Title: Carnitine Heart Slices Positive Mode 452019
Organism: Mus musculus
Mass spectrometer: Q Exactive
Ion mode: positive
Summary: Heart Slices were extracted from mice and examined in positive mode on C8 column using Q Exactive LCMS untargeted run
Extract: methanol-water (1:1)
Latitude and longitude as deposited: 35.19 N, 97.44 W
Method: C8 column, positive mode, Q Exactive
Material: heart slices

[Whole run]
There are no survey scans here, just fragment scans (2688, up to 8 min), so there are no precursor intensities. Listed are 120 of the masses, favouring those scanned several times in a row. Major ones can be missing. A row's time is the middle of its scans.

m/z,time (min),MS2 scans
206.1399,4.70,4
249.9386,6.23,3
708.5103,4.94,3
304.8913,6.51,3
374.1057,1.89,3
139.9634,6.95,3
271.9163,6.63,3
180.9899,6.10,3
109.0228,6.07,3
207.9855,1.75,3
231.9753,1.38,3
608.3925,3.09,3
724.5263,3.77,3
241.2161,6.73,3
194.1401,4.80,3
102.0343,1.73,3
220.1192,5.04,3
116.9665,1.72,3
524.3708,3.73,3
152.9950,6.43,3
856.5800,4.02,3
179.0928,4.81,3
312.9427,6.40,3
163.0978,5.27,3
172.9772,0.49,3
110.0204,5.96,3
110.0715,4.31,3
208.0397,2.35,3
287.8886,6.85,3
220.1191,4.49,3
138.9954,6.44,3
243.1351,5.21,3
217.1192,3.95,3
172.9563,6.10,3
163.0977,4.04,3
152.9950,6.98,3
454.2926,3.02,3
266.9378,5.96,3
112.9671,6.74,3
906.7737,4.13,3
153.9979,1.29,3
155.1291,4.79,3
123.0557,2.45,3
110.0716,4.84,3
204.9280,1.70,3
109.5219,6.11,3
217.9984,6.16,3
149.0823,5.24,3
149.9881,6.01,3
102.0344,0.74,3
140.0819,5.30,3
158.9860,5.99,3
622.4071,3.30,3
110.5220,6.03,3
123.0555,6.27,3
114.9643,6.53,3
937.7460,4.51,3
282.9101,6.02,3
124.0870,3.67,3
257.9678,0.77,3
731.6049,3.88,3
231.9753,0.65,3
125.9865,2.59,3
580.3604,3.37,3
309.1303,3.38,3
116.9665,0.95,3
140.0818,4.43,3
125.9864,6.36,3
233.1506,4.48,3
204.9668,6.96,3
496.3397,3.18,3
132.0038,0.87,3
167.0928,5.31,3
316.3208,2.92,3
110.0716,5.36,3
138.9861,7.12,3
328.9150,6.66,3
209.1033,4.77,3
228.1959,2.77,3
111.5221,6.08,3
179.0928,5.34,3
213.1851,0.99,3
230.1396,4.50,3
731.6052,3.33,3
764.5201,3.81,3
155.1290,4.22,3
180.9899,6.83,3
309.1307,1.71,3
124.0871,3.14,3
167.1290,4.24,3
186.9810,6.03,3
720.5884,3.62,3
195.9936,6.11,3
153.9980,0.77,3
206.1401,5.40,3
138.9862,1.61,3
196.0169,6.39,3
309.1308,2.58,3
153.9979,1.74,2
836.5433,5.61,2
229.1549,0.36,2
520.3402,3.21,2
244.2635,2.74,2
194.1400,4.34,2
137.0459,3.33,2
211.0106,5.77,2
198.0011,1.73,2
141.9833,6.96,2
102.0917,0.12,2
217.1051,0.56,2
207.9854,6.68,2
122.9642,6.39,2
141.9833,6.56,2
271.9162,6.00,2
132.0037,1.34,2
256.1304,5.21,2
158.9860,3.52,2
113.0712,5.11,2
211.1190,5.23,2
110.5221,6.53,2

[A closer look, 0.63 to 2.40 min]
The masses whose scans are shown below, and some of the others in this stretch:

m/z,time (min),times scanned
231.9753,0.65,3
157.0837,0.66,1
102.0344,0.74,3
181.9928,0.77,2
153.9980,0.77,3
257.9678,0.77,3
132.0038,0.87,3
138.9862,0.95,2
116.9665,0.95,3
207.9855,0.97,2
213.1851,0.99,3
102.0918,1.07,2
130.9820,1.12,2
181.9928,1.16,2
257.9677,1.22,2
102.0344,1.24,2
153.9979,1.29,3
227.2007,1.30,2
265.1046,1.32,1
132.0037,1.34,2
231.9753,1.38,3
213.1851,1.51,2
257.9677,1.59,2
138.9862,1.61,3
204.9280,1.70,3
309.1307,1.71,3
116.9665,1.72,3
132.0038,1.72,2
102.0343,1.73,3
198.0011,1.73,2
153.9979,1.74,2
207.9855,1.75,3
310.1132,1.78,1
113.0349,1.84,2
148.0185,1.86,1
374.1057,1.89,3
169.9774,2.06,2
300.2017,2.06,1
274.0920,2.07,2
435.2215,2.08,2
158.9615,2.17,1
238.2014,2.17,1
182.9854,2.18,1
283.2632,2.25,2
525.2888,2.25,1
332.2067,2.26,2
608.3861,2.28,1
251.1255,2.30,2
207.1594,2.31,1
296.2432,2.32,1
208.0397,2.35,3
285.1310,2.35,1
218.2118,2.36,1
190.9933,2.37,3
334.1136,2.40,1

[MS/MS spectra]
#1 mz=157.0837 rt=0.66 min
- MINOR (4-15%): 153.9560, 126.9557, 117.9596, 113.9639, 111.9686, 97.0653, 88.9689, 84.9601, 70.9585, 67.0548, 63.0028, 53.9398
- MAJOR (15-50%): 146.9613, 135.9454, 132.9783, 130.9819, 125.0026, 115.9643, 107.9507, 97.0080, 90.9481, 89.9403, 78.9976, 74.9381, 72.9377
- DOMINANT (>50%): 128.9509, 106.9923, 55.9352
Ion formula probably C6H14NaO3+. This spectrum alone may not be enough to confirm it. Much of the strong signal is not assigned to this ion.

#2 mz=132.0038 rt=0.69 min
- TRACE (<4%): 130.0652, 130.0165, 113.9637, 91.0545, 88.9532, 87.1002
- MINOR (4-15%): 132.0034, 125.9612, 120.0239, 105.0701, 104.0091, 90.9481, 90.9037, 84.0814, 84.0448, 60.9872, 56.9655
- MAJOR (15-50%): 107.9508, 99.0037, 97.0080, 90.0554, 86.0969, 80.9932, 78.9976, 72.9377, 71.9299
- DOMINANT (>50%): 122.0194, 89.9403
Losses from the precursor: CO to 104.0091.

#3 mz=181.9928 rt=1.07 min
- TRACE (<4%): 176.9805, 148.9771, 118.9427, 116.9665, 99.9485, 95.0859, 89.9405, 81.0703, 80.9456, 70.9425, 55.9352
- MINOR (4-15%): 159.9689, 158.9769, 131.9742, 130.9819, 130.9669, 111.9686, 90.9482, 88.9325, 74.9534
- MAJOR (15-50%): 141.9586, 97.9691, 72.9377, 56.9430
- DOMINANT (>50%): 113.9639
Likely inorganic or metal-containing ion. Confidence 0.80.

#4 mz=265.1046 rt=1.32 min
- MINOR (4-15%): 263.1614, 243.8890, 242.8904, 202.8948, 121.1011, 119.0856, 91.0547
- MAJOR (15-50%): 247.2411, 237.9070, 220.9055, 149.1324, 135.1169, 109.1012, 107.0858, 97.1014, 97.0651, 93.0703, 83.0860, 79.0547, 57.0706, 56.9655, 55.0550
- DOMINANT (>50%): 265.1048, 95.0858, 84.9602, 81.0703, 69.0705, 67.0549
Ion C12H18NaO5+, likely [M+Na]+ of C12H18O5; structure open. Confidence 0.71.

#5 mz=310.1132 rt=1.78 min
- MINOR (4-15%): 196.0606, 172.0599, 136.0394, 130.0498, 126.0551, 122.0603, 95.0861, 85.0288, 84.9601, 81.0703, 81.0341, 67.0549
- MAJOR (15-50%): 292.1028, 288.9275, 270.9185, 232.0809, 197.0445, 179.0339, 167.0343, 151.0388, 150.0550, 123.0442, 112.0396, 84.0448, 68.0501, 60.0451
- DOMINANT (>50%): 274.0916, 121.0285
Losses from the precursor: H2O to 292.1028. Ion formula C11H20NO9+; adduct and structure open. Confidence 1.00. Class: Organooxygen compounds.

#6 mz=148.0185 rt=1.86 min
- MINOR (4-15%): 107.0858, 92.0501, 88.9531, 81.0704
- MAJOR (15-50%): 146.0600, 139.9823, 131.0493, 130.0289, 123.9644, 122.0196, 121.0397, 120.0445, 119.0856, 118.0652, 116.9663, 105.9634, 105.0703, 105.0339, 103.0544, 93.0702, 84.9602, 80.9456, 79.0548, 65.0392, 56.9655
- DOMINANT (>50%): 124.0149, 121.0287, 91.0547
Fragments with one fitting formula: 65.0392 C5H5+.

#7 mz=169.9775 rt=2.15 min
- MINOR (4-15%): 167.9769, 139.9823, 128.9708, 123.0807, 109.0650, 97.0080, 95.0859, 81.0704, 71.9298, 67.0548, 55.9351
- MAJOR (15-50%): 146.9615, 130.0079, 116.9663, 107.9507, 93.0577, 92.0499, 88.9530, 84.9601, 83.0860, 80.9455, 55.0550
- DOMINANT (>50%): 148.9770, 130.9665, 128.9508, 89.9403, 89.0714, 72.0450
Likely inorganic or metal-containing ion. Confidence 0.80.

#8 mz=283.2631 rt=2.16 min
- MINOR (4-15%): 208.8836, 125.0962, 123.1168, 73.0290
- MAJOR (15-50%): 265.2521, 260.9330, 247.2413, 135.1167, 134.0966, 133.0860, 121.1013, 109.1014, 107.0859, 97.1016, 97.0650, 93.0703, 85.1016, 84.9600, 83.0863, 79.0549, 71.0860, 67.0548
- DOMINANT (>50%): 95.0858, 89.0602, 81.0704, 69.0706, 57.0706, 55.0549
A weak lead: FA 18:1, C18H34O2, [M+H]+. Confidence 0.51.

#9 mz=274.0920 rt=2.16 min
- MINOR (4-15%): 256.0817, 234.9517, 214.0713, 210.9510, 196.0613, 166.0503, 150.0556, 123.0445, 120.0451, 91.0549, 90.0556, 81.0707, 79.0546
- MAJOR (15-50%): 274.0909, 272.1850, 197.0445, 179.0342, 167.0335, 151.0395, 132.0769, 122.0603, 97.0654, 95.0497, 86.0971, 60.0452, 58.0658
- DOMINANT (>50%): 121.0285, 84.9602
[M+H-H2O]+ of C11H17NO8; a weak lead is 5-N-Acetyl-2-deoxy-2,3-didehydro-neuraminic acid, CC(=O)NC1C(O)C=C(C(=O)O)OC1C(O)C(O)CO or something close to it. Confidence 0.51.
Candidates, with the chance of each:
- 5-N-Acetyl-2-deoxy-2,3-didehydro-neuraminic acid, CC(=O)NC1C(O)C=C(C(=O)O)OC1C(O)C(O)CO as [M+H-H2O]+, p=0.41
- N-acetylneuraminate, CC(=O)NC1C(O)CC(O)(C(=O)O)OC1C(O)C(O)CO as [M+H-2H2O]+, p=0.24
- CC(=O)NC1C2CC(O)(OC1C(O)C(O)CO)C(=O)O2 as [M+H-H2O]+, p=0.07
- none of these, p=0.28

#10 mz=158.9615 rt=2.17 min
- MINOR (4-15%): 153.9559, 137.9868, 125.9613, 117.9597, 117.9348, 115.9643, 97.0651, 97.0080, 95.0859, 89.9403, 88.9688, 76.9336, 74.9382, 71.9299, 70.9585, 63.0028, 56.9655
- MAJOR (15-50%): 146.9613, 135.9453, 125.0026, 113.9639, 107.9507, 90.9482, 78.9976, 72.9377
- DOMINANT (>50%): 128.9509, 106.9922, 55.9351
Likely salt cluster ion. Confidence 0.80.

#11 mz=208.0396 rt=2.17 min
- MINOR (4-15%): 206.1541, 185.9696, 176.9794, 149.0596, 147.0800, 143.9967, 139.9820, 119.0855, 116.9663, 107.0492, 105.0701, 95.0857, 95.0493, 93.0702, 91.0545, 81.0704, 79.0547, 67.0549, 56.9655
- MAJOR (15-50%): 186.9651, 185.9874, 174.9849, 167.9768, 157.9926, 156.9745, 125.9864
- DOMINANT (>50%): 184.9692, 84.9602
Fragments with one fitting formula: 67.0549 C5H7+.

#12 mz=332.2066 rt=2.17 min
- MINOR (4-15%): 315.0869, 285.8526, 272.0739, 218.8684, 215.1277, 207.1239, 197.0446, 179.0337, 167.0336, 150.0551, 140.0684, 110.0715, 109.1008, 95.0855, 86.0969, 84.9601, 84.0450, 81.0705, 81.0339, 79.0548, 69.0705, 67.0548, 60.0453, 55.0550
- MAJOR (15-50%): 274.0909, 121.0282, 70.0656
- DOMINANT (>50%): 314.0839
Fragments with one fitting formula: 86.0969 C5H12N+, 70.0656 C4H8N+, 69.0705 C5H9+, 67.0548 C5H7+, 60.0453 C2H6NO+. Possible markers: 70.0656 (proline immonium).

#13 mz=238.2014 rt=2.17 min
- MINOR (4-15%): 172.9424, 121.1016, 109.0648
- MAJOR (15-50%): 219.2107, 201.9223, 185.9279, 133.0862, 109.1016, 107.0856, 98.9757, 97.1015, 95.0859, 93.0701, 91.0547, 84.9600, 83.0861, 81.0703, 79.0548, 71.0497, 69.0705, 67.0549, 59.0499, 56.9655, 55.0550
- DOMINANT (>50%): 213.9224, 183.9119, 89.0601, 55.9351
No annotation.

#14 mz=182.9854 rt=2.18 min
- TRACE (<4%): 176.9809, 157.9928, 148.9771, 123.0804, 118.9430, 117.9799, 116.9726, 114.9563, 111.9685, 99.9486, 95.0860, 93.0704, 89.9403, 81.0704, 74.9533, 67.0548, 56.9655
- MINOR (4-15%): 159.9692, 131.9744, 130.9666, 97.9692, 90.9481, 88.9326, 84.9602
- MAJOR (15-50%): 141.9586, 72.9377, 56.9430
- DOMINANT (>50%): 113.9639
Likely inorganic or metal-containing ion. Confidence 0.80.

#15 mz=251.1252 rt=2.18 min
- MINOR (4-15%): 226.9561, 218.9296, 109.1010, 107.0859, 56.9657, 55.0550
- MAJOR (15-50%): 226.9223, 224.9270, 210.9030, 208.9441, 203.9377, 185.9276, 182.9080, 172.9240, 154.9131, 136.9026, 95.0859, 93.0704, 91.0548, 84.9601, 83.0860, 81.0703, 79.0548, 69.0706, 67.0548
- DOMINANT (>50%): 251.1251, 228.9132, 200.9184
Ion formula probably C12H20NaO4+. This scan alone may not settle the call. Much of the strong signal is not assigned to this ion.

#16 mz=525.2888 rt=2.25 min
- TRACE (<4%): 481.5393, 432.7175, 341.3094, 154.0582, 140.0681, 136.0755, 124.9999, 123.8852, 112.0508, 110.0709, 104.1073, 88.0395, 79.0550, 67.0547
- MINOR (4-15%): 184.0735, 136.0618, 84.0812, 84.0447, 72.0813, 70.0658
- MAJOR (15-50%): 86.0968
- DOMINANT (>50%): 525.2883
Fragments with one fitting formula: 86.0968 C5H12N+, 84.0812 C5H10N+, 84.0447 C4H6NO+, 72.0813 C4H10N+, 70.0658 C4H8N+. Possible markers: 84.0812 (lysine or pipecolate immonium), 84.0447 (glutamate or glutamine fragment), 70.0658 (proline immonium).

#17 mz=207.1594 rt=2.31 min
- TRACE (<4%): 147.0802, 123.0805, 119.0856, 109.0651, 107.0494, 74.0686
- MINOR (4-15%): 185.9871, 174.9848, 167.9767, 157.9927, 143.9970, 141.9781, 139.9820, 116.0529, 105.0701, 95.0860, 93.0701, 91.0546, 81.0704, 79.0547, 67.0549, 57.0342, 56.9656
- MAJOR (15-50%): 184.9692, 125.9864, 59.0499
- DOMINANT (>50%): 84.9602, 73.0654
Ion C10H23O4+, likely [M+H]+ of C10H22O4; structure open. Confidence 0.77.

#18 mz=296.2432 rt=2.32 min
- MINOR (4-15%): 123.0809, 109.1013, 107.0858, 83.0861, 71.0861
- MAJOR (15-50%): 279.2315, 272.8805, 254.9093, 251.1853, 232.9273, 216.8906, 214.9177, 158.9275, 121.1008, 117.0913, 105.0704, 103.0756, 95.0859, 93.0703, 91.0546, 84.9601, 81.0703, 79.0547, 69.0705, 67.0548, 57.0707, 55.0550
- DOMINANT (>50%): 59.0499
Losses from the precursor: C2H7N to 251.1853. Ion formula probably C14H34NO5+. This spectrum alone may not be enough to confirm it. Confidence 0.69.
Candidates for C14H30O5 [M+NH4]+, with the chance of each:
- 1-[2-[2-[2-(2-ethoxyethoxy)ethoxy]ethoxy]ethoxy]butane, CCCCOCCOCCOCCOCCOCC, p=0.31
- none of these, p=0.69

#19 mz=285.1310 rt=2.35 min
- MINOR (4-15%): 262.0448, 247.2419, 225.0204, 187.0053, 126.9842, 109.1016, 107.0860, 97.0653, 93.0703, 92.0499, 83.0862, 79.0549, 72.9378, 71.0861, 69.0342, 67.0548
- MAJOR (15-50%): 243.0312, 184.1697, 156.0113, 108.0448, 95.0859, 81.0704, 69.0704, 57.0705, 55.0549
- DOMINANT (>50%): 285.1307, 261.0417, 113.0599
Ion formula probably C12H22NaO6+. Another ion of the same compound would help confirm this.

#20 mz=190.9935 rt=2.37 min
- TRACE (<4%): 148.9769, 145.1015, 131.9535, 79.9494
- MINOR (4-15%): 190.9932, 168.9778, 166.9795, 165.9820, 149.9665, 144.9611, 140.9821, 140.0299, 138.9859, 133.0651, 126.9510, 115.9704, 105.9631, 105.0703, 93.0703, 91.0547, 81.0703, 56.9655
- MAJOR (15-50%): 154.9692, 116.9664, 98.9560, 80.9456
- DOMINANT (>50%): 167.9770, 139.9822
Likely inorganic or metal-containing ion. Confidence 0.80.

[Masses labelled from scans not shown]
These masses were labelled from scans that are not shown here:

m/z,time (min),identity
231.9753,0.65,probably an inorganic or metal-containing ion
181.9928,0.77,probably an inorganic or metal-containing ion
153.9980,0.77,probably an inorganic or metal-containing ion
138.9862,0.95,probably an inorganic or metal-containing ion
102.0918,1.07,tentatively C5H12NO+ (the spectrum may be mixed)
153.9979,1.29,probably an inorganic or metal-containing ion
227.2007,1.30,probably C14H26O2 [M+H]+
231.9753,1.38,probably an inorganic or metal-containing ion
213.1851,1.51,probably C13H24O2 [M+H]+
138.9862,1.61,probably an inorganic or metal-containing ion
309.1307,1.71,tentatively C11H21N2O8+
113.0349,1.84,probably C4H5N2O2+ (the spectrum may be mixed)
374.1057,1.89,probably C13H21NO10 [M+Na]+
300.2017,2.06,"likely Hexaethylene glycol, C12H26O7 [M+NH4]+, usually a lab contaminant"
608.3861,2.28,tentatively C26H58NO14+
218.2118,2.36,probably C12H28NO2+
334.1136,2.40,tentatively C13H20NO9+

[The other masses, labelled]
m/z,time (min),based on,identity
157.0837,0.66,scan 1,tentatively C6H14NaO3+ (the spectrum may be mixed)
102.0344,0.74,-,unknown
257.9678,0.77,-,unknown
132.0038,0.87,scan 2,unknown
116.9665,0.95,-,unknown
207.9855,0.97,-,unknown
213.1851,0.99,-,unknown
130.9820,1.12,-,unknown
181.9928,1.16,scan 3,probably an inorganic or metal-containing ion
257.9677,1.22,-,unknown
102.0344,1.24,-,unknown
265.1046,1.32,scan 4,probably C12H18O5 [M+Na]+
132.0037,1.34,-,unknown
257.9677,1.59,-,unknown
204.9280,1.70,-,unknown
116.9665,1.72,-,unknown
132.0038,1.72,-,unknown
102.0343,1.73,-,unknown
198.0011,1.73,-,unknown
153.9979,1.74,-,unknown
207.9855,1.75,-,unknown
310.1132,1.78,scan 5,C11H20NO9+
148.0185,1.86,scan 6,unknown
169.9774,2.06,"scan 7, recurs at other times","probably an inorganic or metal-containing ion (perhaps background, or a peak's tail)"
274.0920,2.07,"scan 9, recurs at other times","tentatively 5-N-Acetyl-2-deoxy-2,3-didehydro-neuraminic acid or an isomer, C11H17NO8 [M+H-H2O]+ (perhaps background, or a peak's tail)"
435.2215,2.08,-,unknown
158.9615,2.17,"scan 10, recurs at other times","probably a salt cluster ion (perhaps background, or a peak's tail)"
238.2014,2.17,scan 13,unknown
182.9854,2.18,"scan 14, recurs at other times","probably an inorganic or metal-containing ion (perhaps background, or a peak's tail)"
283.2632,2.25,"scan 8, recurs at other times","tentatively FA 18:1, C18H34O2 [M+H]+ (perhaps background, or a peak's tail)"
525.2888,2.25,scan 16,unknown
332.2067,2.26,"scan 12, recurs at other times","unknown (perhaps background, or a peak's tail)"
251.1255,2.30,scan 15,tentatively C12H20NaO4+ (the spectrum may be mixed)
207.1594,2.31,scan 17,probably C10H22O4 [M+H]+
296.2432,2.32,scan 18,tentatively C14H34NO5+
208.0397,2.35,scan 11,unknown
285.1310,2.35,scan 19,tentatively C12H22NaO6+
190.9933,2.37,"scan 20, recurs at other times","probably an inorganic or metal-containing ion (perhaps background, or a peak's tail)"